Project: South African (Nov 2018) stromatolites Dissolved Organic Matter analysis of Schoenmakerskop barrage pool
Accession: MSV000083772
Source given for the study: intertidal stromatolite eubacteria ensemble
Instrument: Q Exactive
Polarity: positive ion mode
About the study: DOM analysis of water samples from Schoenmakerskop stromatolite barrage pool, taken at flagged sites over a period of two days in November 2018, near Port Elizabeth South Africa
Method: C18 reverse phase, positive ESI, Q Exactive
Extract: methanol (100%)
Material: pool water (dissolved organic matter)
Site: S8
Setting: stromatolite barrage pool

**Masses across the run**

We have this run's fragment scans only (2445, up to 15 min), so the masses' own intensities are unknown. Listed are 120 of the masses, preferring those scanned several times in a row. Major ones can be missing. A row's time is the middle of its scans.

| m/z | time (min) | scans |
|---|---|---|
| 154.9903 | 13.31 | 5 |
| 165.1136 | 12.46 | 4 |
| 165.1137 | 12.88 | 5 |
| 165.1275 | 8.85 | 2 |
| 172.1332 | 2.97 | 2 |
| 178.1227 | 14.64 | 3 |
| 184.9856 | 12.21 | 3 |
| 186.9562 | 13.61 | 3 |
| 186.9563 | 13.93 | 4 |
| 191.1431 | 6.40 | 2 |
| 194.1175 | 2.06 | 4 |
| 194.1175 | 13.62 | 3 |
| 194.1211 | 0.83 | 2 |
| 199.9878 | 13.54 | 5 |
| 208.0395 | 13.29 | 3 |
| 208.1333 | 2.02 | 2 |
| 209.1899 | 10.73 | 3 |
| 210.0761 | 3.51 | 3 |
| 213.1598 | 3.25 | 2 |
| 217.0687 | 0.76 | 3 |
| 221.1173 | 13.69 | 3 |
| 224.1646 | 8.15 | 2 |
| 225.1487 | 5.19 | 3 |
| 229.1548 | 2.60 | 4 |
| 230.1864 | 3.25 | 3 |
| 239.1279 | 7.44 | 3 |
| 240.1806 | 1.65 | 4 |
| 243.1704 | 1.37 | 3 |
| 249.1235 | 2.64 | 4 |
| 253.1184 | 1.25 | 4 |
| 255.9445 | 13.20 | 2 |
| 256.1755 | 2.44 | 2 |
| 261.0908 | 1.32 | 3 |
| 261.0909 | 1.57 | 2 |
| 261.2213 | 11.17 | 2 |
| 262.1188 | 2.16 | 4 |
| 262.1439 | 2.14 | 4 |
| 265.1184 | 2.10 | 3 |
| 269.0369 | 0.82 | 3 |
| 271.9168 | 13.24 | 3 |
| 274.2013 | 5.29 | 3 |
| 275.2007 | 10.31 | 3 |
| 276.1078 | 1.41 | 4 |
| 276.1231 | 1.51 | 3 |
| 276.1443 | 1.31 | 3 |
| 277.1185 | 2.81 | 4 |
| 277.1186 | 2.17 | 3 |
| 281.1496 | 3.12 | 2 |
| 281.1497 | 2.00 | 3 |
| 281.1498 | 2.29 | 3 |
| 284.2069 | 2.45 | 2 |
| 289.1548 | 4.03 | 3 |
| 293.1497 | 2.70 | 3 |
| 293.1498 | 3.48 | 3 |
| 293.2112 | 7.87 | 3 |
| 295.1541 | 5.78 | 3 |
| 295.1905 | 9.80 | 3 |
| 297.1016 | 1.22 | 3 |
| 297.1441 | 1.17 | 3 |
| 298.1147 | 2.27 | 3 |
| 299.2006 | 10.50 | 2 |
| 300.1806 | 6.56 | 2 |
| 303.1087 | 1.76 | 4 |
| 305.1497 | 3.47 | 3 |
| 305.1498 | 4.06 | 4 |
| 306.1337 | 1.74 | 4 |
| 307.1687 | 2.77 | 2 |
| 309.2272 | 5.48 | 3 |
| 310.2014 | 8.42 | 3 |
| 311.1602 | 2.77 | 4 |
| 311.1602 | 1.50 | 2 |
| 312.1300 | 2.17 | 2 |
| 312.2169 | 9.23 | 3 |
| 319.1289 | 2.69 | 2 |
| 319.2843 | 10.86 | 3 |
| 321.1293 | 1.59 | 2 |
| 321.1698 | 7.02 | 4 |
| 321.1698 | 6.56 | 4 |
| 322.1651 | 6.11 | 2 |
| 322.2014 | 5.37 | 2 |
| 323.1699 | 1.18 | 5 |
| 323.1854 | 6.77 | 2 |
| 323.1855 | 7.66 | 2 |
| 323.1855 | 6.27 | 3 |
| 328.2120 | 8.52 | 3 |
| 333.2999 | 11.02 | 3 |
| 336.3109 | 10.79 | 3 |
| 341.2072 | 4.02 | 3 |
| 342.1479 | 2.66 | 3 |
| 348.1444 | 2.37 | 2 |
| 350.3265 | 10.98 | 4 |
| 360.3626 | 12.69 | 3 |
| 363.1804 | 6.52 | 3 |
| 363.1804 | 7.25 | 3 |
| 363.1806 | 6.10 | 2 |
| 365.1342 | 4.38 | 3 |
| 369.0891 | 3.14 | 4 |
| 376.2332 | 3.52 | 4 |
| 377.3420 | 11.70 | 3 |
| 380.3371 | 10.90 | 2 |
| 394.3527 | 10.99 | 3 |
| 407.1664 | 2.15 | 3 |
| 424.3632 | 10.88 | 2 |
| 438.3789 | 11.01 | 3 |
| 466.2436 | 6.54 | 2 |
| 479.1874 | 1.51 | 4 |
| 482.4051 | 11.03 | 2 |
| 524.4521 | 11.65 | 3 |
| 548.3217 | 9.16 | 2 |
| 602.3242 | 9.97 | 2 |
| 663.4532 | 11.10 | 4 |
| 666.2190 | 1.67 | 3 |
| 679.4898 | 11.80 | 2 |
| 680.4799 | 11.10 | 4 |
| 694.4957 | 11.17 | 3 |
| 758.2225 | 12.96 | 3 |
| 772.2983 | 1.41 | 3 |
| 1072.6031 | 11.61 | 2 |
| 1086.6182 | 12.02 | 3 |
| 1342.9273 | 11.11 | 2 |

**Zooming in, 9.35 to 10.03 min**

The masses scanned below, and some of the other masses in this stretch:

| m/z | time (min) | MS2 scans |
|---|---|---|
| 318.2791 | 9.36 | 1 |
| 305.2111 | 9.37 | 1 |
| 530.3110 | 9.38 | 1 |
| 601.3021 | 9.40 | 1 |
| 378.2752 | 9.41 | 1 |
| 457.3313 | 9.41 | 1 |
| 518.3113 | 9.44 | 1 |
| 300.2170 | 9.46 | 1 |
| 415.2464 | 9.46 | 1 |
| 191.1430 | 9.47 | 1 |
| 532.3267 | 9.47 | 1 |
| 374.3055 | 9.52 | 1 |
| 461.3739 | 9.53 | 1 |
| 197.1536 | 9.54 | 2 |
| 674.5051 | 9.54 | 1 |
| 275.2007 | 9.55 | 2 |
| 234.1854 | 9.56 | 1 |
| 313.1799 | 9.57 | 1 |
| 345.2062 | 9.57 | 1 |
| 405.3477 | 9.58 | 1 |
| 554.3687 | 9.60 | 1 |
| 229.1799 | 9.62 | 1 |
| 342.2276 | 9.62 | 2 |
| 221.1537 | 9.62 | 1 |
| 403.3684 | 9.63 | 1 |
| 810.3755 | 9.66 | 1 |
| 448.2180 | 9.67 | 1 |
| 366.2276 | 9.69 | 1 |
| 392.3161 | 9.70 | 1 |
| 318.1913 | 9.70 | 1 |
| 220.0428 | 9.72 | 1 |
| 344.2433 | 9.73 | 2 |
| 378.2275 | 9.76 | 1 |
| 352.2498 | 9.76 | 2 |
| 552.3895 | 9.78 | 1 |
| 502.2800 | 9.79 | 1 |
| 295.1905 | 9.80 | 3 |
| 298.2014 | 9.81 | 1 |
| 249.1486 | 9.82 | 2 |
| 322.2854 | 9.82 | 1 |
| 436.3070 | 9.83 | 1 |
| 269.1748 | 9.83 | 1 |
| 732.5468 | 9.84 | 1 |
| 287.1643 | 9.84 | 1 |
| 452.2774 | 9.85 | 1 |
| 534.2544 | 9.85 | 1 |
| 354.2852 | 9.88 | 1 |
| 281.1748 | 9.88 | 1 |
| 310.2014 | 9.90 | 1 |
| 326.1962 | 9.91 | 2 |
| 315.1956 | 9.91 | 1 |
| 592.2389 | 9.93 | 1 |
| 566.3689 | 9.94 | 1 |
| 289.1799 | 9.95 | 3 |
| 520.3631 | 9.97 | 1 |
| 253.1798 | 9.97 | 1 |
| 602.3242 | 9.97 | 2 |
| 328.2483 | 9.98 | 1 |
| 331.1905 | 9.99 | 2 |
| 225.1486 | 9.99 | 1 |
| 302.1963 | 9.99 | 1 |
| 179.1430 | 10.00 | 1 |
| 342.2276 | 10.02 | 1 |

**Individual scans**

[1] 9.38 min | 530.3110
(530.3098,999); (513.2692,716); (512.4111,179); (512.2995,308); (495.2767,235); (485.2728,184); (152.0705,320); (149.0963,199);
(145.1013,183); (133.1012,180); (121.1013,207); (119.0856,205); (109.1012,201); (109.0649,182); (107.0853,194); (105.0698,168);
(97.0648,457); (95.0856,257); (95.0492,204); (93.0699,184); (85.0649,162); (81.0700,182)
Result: Composition C30H44NO7+; not identified further. Another ion of the same compound would help confirm this.
Peak assignments:
- 81.0700 C6H9+
- 85.0649 C5H9O+
- 93.0699 C7H9+
- 95.0492 C6H7O+
- 95.0856 C7H11+
- 97.0648 C6H9O+
- 105.0698 C8H9+
- 107.0853 C8H11+
- 109.0649 C7H9O+
- 109.1012 C8H13+
- 119.0856 C9H11+
- 145.1013 C11H13+
- 149.0963 C10H13O+
- 152.0705 C8H10NO2+
- 512.2995 C30H42NO6+
- 530.3098 precursor

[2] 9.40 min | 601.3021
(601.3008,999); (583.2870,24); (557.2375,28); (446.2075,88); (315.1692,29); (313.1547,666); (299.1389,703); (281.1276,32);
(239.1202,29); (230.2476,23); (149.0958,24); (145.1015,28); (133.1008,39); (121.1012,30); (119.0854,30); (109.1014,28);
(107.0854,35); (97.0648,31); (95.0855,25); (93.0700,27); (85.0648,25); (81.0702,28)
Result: Ion C34H41N4O6+, likely [M+H]+ of C34H40N4O6; structure open. Likely class: Tetrapyrroles and derivatives.
Ranked candidates for C34H40N4O6 [M+H]+:
- C=CC1=C(C)C(Cc2[nH]c(C=c3[nH]c(=CC4=NC(=O)C(C)C4=CC)c(C)c3CCC(=O)O)c(CCC(=O)OC)c2C)NC1=O, p=0.17
- CC=C1C(=Cc2[nH]c(C=c3[nH]c(=CC4=NC(=O)C(CC)=C4C)c(C)c3CCC(=O)O)c(CCC(=O)OC)c2C)NC(=O)C1C, p=0.13
- none of these, p=0.70
Peak assignments:
- 97.0648 C6H9O+
- 107.0854 C8H11+
- 119.0854 C9H11+
- 281.1276 C17H17N2O2+
- 299.1389 C17H19N2O3+
- 313.1547 C18H21N2O3+
- 315.1692 C18H23N2O3+
- 446.2075 C26H28N3O4+
- 601.3008 precursor

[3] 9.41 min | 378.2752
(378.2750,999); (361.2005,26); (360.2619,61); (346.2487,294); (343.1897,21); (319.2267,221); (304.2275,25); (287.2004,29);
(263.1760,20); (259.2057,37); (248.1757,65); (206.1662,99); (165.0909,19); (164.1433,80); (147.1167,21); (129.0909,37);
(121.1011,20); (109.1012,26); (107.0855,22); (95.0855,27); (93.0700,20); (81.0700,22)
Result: Ion C21H36N3O3+, likely [M+H]+ of C21H35N3O3; structure open.
Peak assignments:
- 81.0700 C6H9+
- 93.0700 C7H9+
- 95.0855 C7H11+
- 107.0855 C8H11+
- 109.1012 C8H13+
- 129.0909 C7H13O2+
- 147.1167 C11H15+
- 164.1433 C11H18N+
- 165.0909 C10H13O2+
- 206.1662 C14H22O+•
- 248.1757 C14H22N3O+
- 259.2057 C18H27O+
- 263.1760 C15H23N2O2+
- 287.2004 C19H27O2+
- 304.2275 C19H30NO2+
- 319.2267 C20H31O3+
- 346.2487 C20H32N3O2+
- 378.2750 precursor

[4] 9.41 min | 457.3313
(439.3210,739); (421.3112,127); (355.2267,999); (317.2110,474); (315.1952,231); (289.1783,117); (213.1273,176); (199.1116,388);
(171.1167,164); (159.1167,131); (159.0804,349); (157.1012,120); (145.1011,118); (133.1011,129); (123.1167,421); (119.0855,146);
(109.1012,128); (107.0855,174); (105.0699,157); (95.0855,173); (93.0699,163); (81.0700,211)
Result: Composition C29H45O4+; not identified further.
Peak assignments:
- 81.0700 C6H9+
- 93.0699 C7H9+
- 95.0855 C7H11+
- 105.0699 C8H9+
- 107.0855 C8H11+
- 109.1012 C8H13+
- 119.0855 C9H11+
- 123.1167 C9H15+
- 145.1011 C11H13+
- 157.1012 C12H13+
- 159.0804 C11H11O+
- 159.1167 C12H15+
- 171.1167 C13H15+
- 199.1116 C14H15O+
- 213.1273 C15H17O+
- 315.1952 C20H27O3+
- 317.2110 C20H29O3+
- 355.2267 C23H31O3+
- 421.3112 C29H41O2+
- 439.3210 C29H43O3+

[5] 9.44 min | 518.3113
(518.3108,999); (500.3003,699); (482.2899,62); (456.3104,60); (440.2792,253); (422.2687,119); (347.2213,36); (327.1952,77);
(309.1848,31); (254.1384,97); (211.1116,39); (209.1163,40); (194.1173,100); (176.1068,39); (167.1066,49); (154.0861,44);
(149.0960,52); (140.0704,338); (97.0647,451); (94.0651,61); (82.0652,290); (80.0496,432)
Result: Composition C29H44NO7+; not identified further.
Peak assignments:
- 80.0496 C5H6N+
- 82.0652 C5H8N+
- 94.0651 C6H8N+
- 97.0647 C6H9O+
- 140.0704 C7H10NO2+
- 149.0960 C10H13O+
- 154.0861 C8H12NO2+
- 167.1066 C10H15O2+
- 176.1068 C11H14NO+
- 194.1173 C11H16NO2+
- 209.1163 C12H17O3+
- 211.1116 C15H15O+
- 254.1384 C13H20NO4+
- 309.1848 C21H25O2+
- 327.1952 C21H27O3+
- 347.2213 C21H31O4+
- 422.2687 C27H36NO3+
- 440.2792 C27H38NO4+
- 456.3104 C28H42NO4+
- 482.2899 C29H40NO5+
- 500.3003 C29H42NO6+
- 518.3108 precursor

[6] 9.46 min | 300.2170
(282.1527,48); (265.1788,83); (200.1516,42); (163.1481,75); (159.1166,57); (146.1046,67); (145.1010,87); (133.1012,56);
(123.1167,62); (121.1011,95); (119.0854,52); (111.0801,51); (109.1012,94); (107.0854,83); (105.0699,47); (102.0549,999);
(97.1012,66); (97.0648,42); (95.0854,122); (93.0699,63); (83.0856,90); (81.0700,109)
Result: Composition C16H30NO4+; not identified further.
Peak assignments:
- 81.0700 C6H9+
- 83.0856 C6H11+
- 93.0699 C7H9+
- 95.0854 C7H11+
- 97.0648 C6H9O+
- 97.1012 C7H13+
- 102.0549 C4H8NO2+
- 105.0699 C8H9+
- 107.0854 C8H11+
- 109.1012 C8H13+
- 111.0801 C7H11O+
- 119.0854 C9H11+
- 123.1167 C9H15+
- 145.1010 C11H13+
- 159.1166 C12H15+
- 163.1481 C12H19+
- 265.1788 C16H25O3+

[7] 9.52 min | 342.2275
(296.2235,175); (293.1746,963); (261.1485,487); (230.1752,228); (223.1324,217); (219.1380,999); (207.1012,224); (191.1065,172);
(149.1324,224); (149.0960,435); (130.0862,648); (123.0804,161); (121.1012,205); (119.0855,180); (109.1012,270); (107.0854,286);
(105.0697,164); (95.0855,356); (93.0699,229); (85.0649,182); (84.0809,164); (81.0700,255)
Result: Composition C18H32NO5+; not identified further.
Peak assignments:
- 81.0700 C6H9+
- 84.0809 C5H10N+
- 85.0649 C5H9O+
- 93.0699 C7H9+
- 95.0855 C7H11+
- 105.0697 C8H9+
- 107.0854 C8H11+
- 109.1012 C8H13+
- 119.0855 C9H11+
- 123.0804 C8H11O+
- 130.0862 C6H12NO2+
- 149.0960 C10H13O+
- 149.1324 C11H17+
- 223.1324 C13H19O3+
- 230.1752 C12H24NO3+
- 261.1485 C16H21O3+
- 293.1746 C17H25O4+

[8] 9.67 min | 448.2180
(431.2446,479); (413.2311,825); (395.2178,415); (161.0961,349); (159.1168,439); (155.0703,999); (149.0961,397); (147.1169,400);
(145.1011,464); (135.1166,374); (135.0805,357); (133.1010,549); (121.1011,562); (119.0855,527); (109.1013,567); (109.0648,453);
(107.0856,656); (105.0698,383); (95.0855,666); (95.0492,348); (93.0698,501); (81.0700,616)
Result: Ion C20H34NO10+, likely [M+NH4]+ of C20H30O10; structure open. A better scan would help confirm this.
Ranked candidates for C20H30O10 [M+NH4]+:
- CC1CC(=O)OC(C)CC(=O)OC(C)CC(=O)OC(C)CC(=O)OC(C)CC(=O)O1, p=0.38
- none of these, p=0.62
Peak assignments:
- 81.0700 C6H9+
- 93.0698 C7H9+
- 95.0492 C6H7O+
- 95.0855 C7H11+
- 105.0698 C8H9+
- 107.0856 C8H11+
- 109.0648 C7H9O+
- 109.1013 C8H13+
- 119.0855 C9H11+
- 135.0805 C9H11O+
- 135.1166 C10H15+
- 145.1011 C11H13+
- 147.1169 C11H15+
- 149.0961 C10H13O+
- 155.0703 C8H11O3+
- 159.1168 C12H15+
- 161.0961 C11H13O+

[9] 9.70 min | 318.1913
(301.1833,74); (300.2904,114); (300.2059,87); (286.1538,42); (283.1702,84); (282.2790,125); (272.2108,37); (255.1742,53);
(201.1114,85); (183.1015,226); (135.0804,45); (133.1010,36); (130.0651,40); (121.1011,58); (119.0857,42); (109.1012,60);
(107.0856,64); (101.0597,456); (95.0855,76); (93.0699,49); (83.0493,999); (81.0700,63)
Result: Ion C15H28NO6+, likely [M+NH4]+ of C15H24O6; structure open.
Peak assignments:
- 81.0700 C6H9+
- 83.0493 C5H7O+
- 93.0699 C7H9+
- 95.0855 C7H11+
- 101.0597 C5H9O2+
- 107.0856 C8H11+
- 109.1012 C8H13+
- 119.0857 C9H11+
- 135.0804 C9H11O+
- 183.1015 C10H15O3+
- 201.1114 C10H17O4+

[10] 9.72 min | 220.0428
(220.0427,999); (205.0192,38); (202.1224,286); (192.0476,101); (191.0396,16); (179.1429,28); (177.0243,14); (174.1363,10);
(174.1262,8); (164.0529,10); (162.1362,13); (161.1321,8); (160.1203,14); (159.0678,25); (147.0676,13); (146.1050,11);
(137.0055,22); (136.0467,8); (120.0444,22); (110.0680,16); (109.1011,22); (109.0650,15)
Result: Ion formula probably C11H10NO2S+.

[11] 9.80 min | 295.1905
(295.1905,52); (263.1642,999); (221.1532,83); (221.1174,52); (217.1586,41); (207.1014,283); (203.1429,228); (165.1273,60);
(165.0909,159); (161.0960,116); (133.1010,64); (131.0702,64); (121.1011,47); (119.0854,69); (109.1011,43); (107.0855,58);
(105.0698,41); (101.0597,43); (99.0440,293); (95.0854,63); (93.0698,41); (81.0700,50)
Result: Ion C17H27O4+, likely [M+H]+ of C17H26O4; structure open.
Peak assignments:
- 81.0700 C6H9+
- 93.0698 C7H9+
- 95.0854 C7H11+
- 99.0440 C5H7O2+
- 101.0597 C5H9O2+
- 105.0698 C8H9+
- 107.0855 C8H11+
- 109.1011 C8H13+
- 119.0854 C9H11+
- 131.0702 C6H11O3+
- 161.0960 C11H13O+
- 165.0909 C10H13O2+
- 165.1273 C11H17O+
- 203.1429 C14H19O+
- 207.1014 C12H15O3+
- 217.1586 C15H21O+
- 221.1174 C13H17O3+
- 221.1532 C14H21O2+
- 263.1642 C16H23O3+
- 295.1905 precursor

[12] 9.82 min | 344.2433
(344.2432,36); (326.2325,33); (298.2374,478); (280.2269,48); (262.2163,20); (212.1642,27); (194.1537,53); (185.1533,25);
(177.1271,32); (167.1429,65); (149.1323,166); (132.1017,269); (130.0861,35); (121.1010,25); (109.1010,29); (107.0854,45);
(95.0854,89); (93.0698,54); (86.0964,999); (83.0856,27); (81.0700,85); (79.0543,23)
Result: Level 3: related to the [M+H]+ ion of 3-hydroxydecanoyl leucine, CCCCCCCC(O)CC(=O)NC(CC(C)C)C(=O)O, with +C2H2O (+42.0106 Da). Ion C18H34NO5+, neutral C18H33NO5. Treat the relationship as a lead only.
Peak assignments:
- 79.0543 C6H7+
- 81.0700 C6H9+
- 83.0856 C6H11+
- 86.0964 C5H12N+
- 93.0698 C7H9+
- 95.0854 C7H11+
- 107.0854 C8H11+
- 109.1010 C8H13+
- 130.0861 C6H12NO2+
- 132.1017 C6H14NO2+
- 177.1271 C12H17O+
- 280.2269 C17H30NO2+
- 298.2374 C17H32NO3+
- 326.2325 C18H32NO4+
- 344.2432 precursor

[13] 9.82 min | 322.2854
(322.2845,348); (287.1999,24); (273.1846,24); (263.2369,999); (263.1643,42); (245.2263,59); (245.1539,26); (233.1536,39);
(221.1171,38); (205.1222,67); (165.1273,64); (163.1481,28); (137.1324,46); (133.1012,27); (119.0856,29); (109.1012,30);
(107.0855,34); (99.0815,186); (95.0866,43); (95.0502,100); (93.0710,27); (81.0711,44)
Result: Composition C19H36N3O+; not identified further.
Peak assignments:
- 137.1324 C10H17+
- 165.1273 C11H17O+
- 245.2263 C18H29+
- 263.2369 C18H31O+
- 322.2845 precursor

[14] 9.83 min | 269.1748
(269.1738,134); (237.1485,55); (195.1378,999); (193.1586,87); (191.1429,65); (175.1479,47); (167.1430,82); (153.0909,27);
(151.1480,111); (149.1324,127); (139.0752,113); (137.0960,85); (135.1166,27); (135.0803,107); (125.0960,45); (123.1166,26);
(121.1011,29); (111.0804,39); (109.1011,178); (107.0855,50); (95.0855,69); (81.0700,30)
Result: Ion C15H25O4+, likely [M+H]+ of C15H24O4; structure open.
Peak assignments:
- 95.0855 C7H11+
- 107.0855 C8H11+
- 109.1011 C8H13+
- 125.0960 C8H13O+
- 135.0803 C9H11O+
- 137.0960 C9H13O+
- 139.0752 C8H11O2+
- 149.1324 C11H17+
- 151.1480 C11H19+
- 167.1430 C11H19O+
- 175.1479 C13H19+
- 191.1429 C13H19O+
- 193.1586 C13H21O+
- 195.1378 C12H19O2+
- 237.1485 C14H21O3+
- 269.1738 precursor

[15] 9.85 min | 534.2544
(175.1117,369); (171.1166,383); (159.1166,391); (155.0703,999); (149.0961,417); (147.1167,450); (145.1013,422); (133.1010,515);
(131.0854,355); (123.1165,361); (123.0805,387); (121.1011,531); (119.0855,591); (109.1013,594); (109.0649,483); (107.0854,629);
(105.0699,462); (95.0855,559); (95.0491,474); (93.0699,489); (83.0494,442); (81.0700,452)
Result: Ion C24H40NO12+, likely [M+NH4]+ of C24H36O12; structure open.
Ranked candidates for C24H36O12 [M+NH4]+:
- CC1CC(=O)OC(C)CC(=O)OC(C)CC(=O)OC(C)CC(=O)OC(C)CC(=O)OC(C)CC(=O)O1, p=0.37
- none of these, p=0.63
Peak assignments:
- 81.0700 C6H9+
- 83.0494 C5H7O+
- 93.0699 C7H9+
- 95.0491 C6H7O+
- 95.0855 C7H11+
- 105.0699 C8H9+
- 107.0854 C8H11+
- 109.0649 C7H9O+
- 109.1013 C8H13+
- 119.0855 C9H11+
- 123.0805 C8H11O+
- 123.1165 C9H15+
- 131.0854 C10H11+
- 145.1013 C11H13+
- 147.1167 C11H15+
- 149.0961 C10H13O+
- 155.0703 C8H11O3+
- 159.1166 C12H15+
- 171.1166 C13H15+
- 175.1117 C12H15O+

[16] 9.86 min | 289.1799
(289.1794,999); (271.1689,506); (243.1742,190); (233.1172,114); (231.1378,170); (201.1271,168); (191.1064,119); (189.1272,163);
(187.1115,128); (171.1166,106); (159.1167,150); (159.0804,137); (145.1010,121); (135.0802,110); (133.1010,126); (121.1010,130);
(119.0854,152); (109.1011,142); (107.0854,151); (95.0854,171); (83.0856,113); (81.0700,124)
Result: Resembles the [M+H-H2O]+ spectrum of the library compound (C=CC(C)(O)CCC=C(C)C1CC=C(C)C(=O)O1, m/z 233.1536); the precursor differs by +C3H4O. Ion formula C18H25O3+. The link is tentative.
Peak assignments:
- 81.0700 C6H9+
- 95.0854 C7H11+
- 107.0854 C8H11+
- 109.1011 C8H13+
- 119.0854 C9H11+
- 135.0802 C9H11O+
- 145.1010 C11H13+
- 159.0804 C11H11O+
- 159.1167 C12H15+
- 187.1115 C13H15O+
- 189.1272 C13H17O+
- 191.1064 C12H15O2+
- 201.1271 C14H17O+
- 233.1172 C14H17O3+
- 243.1742 C17H23O+
- 271.1689 C18H23O2+
- 289.1794 precursor

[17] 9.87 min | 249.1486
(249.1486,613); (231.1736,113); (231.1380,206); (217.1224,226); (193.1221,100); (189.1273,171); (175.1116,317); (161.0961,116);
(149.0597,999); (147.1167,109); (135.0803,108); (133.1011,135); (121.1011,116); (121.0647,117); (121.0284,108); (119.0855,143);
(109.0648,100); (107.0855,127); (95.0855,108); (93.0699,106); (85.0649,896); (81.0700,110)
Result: Composition C15H21O3+; not identified further.
Peak assignments:
- 81.0700 C6H9+
- 85.0649 C5H9O+
- 93.0699 C7H9+
- 95.0855 C7H11+
- 107.0855 C8H11+
- 109.0648 C7H9O+
- 119.0855 C9H11+
- 121.0284 C7H5O2+
- 121.0647 C8H9O+
- 135.0803 C9H11O+
- 147.1167 C11H15+
- 149.0597 C9H9O2+
- 161.0961 C11H13O+
- 175.1116 C12H15O+
- 189.1273 C13H17O+
- 193.1221 C12H17O2+
- 217.1224 C14H17O2+
- 231.1380 C15H19O2+
- 249.1486 precursor

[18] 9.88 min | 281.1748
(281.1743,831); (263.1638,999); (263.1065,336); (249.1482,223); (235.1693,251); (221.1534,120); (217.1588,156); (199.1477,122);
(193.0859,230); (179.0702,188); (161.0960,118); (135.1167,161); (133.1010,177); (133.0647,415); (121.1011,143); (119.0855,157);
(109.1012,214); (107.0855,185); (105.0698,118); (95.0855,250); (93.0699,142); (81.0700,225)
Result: Ion C16H25O4+, likely [M+H]+ of C16H24O4; structure open.
Ranked candidates for C16H24O4 [M+H]+:
- CC1CCCC=CC2CC(O)CC2C(O)C=CC(=O)O1, p=0.15
- none of these, p=0.85
Peak assignments:
- 81.0700 C6H9+
- 93.0699 C7H9+
- 95.0855 C7H11+
- 105.0698 C8H9+
- 107.0855 C8H11+
- 109.1012 C8H13+
- 119.0855 C9H11+
- 133.0647 C9H9O+
- 135.1167 C10H15+
- 161.0960 C11H13O+
- 179.0702 C10H11O3+
- 193.0859 C11H13O3+
- 199.1477 C15H19+
- 217.1588 C15H21O+
- 221.1534 C14H21O2+
- 235.1693 C15H23O2+
- 249.1482 C15H21O3+
- 263.1638 C16H23O3+
- 281.1743 precursor

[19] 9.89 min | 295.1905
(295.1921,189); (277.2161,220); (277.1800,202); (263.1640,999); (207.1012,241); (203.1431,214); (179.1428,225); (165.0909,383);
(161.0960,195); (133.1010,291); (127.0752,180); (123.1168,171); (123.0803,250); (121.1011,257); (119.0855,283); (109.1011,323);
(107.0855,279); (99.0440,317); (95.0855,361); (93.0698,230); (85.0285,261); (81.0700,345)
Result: Ion C17H27O4+, likely [M+H]+ of C17H26O4; structure open.
Peak assignments:
- 81.0700 C6H9+
- 85.0285 C4H5O2+
- 93.0698 C7H9+
- 95.0855 C7H11+
- 99.0440 C5H7O2+
- 107.0855 C8H11+
- 109.1011 C8H13+
- 119.0855 C9H11+
- 123.0803 C8H11O+
- 123.1168 C9H15+
- 127.0752 C7H11O2+
- 161.0960 C11H13O+
- 165.0909 C10H13O2+
- 179.1428 C12H19O+
- 203.1431 C14H19O+
- 207.1012 C12H15O3+
- 263.1640 C16H23O3+
- 277.1800 C17H25O3+
- 295.1921 precursor

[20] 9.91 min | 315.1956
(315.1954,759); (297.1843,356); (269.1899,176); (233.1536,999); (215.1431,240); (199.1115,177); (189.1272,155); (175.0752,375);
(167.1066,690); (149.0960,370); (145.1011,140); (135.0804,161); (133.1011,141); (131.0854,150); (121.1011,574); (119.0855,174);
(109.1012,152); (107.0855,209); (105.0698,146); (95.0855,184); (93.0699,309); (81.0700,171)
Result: Composition C20H27O3+; not identified further.
Peak assignments:
- 81.0700 C6H9+
- 93.0699 C7H9+
- 95.0855 C7H11+
- 105.0698 C8H9+
- 107.0855 C8H11+
- 109.1012 C8H13+
- 119.0855 C9H11+
- 131.0854 C10H11+
- 135.0804 C9H11O+
- 145.1011 C11H13+
- 149.0960 C10H13O+
- 167.1066 C10H15O2+
- 175.0752 C11H11O2+
- 189.1272 C13H17O+
- 199.1115 C14H15O+
- 215.1431 C15H19O+
- 233.1536 C15H21O2+
- 269.1899 C19H25O+
- 297.1843 C20H25O2+
- 315.1954 precursor

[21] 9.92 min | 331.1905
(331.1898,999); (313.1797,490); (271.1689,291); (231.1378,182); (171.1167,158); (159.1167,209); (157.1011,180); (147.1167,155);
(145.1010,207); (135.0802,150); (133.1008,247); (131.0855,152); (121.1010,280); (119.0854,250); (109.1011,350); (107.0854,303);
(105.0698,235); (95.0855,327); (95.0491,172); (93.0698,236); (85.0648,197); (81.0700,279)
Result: Composition C20H27O4+; not identified further.
Peak assignments:
- 81.0700 C6H9+
- 85.0648 C5H9O+
- 93.0698 C7H9+
- 95.0491 C6H7O+
- 95.0855 C7H11+
- 105.0698 C8H9+
- 107.0854 C8H11+
- 109.1011 C8H13+
- 119.0854 C9H11+
- 131.0855 C10H11+
- 135.0802 C9H11O+
- 145.1010 C11H13+
- 147.1167 C11H15+
- 157.1011 C12H13+
- 159.1167 C12H15+
- 171.1167 C13H15+
- 231.1378 C15H19O2+
- 271.1689 C18H23O2+
- 313.1797 C20H25O3+
- 331.1898 precursor

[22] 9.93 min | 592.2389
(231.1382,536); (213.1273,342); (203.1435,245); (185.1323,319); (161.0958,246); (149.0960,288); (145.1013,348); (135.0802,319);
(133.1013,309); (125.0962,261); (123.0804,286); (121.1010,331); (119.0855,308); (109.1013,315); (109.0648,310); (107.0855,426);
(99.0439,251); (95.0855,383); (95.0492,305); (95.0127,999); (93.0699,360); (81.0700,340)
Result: Ion C29H38NO12+, likely [M+NH4]+ of C29H34O12; structure open. Likely class: Prenol lipids.
Peak assignments:
- 81.0700 C6H9+
- 93.0699 C7H9+
- 95.0127 C5H3O2+
- 95.0492 C6H7O+
- 95.0855 C7H11+
- 99.0439 C5H7O2+
- 107.0855 C8H11+
- 109.0648 C7H9O+
- 109.1013 C8H13+
- 119.0855 C9H11+
- 123.0804 C8H11O+
- 125.0962 C8H13O+
- 135.0802 C9H11O+
- 145.1013 C11H13+
- 149.0960 C10H13O+
- 161.0958 C11H13O+
- 185.1323 C14H17+
- 203.1435 C14H19O+
- 213.1273 C15H17O+
- 231.1382 C15H19O2+

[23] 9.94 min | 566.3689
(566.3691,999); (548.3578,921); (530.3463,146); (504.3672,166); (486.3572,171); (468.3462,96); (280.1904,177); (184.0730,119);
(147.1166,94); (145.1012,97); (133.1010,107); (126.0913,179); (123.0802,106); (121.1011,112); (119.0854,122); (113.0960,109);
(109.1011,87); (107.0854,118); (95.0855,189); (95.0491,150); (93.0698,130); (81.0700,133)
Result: Ion formula probably C31H52NO8+.
Peak assignments:
- 81.0700 C6H9+
- 93.0698 C7H9+
- 95.0491 C6H7O+
- 95.0855 C7H11+
- 107.0854 C8H11+
- 109.1011 C8H13+
- 113.0960 C7H13O+
- 119.0854 C9H11+
- 123.0802 C8H11O+
- 126.0913 C7H12NO+
- 145.1012 C11H13+
- 147.1166 C11H15+
- 280.1904 C16H26NO3+
- 468.3462 C30H46NO3+
- 486.3572 C30H48NO4+
- 504.3672 C30H50NO5+
- 530.3463 C31H48NO6+
- 548.3578 C31H50NO7+
- 566.3691 precursor

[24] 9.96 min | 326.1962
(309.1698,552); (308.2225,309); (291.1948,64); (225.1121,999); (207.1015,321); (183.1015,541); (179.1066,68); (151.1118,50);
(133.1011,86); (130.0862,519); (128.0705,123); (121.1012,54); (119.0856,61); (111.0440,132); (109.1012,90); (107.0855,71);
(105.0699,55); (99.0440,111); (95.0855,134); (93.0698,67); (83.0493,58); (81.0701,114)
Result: Composition C17H28NO5+; not identified further.
Peak assignments:
- 81.0701 C6H9+
- 83.0493 C5H7O+
- 93.0698 C7H9+
- 95.0855 C7H11+
- 99.0440 C5H7O2+
- 105.0699 C8H9+
- 107.0855 C8H11+
- 109.1012 C8H13+
- 111.0440 C6H7O2+
- 119.0856 C9H11+
- 128.0705 C6H10NO2+
- 130.0862 C6H12NO2+
- 151.1118 C10H15O+
- 179.1066 C11H15O2+
- 183.1015 C10H15O3+
- 207.1015 C12H15O3+
- 225.1121 C12H17O4+
- 309.1698 C17H25O5+

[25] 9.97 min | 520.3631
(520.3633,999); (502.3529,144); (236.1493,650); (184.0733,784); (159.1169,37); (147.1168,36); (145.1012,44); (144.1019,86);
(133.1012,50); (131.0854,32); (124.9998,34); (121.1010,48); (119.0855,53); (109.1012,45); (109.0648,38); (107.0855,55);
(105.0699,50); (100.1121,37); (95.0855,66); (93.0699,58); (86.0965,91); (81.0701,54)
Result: Fragments are those of a lyso-DGTS or lyso-DGTA betaine lipid. Mass fits LDGTS 20:5, C30H49NO6, as [M+H]+.
Peak assignments:
- 81.0701 C6H9+
- 93.0699 C7H9+
- 95.0855 C7H11+
- 100.1121 C6H14N+
- 105.0699 C8H9+
- 107.0855 C8H11+
- 109.0648 C7H9O+
- 109.1012 C8H13+
- 119.0855 C9H11+
- 131.0854 C10H11+
- 144.1019 C7H14NO2+
- 145.1012 C11H13+
- 147.1168 C11H15+
- 159.1169 C12H15+
- 236.1493 C10H22NO5+
- 502.3529 C30H48NO5+
- 520.3633 precursor

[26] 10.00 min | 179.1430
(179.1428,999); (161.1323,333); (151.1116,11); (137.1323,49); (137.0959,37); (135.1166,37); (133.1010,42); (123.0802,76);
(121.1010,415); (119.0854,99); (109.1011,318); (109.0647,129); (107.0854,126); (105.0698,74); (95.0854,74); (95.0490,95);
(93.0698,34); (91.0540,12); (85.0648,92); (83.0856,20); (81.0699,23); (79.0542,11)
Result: Composition C12H19O+; not identified further.
Peak assignments:
- 81.0699 C6H9+
- 83.0856 C6H11+
- 85.0648 C5H9O+
- 93.0698 C7H9+
- 95.0490 C6H7O+
- 95.0854 C7H11+
- 105.0698 C8H9+
- 107.0854 C8H11+
- 109.0647 C7H9O+
- 109.1011 C8H13+
- 119.0854 C9H11+
- 123.0802 C8H11O+
- 135.1166 C10H15+
- 137.0959 C9H13O+
- 137.1323 C10H17+
- 161.1323 C12H17+
- 179.1428 precursor

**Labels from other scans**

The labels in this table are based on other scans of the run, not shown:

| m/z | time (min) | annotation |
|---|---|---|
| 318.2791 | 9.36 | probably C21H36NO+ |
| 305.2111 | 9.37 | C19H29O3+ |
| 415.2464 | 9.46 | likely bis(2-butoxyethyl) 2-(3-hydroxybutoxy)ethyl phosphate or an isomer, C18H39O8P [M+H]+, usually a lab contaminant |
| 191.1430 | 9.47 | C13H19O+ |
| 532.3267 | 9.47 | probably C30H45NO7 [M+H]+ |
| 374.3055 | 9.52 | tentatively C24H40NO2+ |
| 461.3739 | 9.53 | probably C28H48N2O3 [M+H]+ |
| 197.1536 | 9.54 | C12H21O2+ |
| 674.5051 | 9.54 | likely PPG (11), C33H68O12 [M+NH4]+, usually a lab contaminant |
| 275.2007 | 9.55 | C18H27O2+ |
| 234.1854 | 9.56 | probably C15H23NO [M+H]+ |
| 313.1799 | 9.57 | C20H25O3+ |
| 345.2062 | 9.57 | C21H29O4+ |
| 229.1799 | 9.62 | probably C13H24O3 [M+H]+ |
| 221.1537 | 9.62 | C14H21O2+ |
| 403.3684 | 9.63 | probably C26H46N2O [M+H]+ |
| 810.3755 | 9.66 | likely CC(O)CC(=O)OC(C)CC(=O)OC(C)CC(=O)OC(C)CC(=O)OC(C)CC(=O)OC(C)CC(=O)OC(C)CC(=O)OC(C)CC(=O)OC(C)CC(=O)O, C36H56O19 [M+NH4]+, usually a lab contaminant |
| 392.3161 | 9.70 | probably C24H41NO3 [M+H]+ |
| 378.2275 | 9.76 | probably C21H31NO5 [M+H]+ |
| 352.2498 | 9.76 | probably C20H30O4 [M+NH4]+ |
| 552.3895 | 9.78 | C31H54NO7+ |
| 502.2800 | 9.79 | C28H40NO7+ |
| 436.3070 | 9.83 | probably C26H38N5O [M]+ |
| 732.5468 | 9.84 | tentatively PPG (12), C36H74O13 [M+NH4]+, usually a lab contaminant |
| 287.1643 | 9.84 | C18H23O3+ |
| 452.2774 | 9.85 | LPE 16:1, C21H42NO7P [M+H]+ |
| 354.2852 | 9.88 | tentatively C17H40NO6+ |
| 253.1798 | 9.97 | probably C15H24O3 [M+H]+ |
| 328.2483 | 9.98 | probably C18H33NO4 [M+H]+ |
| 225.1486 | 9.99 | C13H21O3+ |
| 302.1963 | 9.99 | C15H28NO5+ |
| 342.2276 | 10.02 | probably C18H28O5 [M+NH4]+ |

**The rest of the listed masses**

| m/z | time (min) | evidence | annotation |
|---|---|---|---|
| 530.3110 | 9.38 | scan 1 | probably C30H44NO7+ |
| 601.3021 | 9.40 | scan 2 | probably C34H40N4O6 [M+H]+ |
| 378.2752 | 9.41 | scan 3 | probably C21H35N3O3 [M+H]+ |
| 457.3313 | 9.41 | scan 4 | C29H45O4+ |
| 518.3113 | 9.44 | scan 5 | C29H44NO7+ |
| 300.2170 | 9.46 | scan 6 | C16H30NO4+ |
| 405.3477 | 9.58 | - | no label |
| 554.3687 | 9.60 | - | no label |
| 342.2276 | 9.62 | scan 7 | C18H32NO5+ |
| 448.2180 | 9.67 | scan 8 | probably C20H30O10 [M+NH4]+ |
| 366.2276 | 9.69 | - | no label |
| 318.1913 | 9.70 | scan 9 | probably C15H24O6 [M+NH4]+ |
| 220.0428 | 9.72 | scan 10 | tentatively C11H10NO2S+ |
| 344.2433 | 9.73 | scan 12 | probably C18H33NO5 [M+H]+ |
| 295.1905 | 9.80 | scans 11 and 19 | probably C17H26O4 [M+H]+ |
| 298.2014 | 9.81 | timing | probably [M+NH4]+ of the molecule that gives 281.1748 (C16H24O4) |
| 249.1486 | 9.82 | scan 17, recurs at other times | C15H21O3+ (perhaps background, or a peak's tail) |
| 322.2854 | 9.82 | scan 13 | C19H36N3O+ |
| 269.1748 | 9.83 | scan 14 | probably C15H24O4 [M+H]+ |
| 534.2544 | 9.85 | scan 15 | probably C24H36O12 [M+NH4]+ |
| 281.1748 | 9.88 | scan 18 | probably C16H24O4 [M+H]+ |
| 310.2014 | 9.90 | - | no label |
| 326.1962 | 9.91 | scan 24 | C17H28NO5+ |
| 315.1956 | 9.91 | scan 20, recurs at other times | C20H27O3+ (perhaps background, or a peak's tail) |
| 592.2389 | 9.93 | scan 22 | probably C29H34O12 [M+NH4]+ |
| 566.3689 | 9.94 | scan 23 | tentatively C31H52NO8+ |
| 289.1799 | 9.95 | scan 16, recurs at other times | C18H25O3+ (perhaps background, or a peak's tail) |
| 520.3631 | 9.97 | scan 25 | LDGTS 20:5, C30H49NO6 [M+H]+ |
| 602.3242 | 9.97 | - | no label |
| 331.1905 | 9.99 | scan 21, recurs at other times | C20H27O4+ (perhaps background, or a peak's tail) |
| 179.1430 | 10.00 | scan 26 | C12H19O+ |

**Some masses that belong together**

- At 9.88 min, 2 masses probably come from one molecule, C16H24O4: 281.1748 [M+H]+ and 298.2014 [M+NH4]+.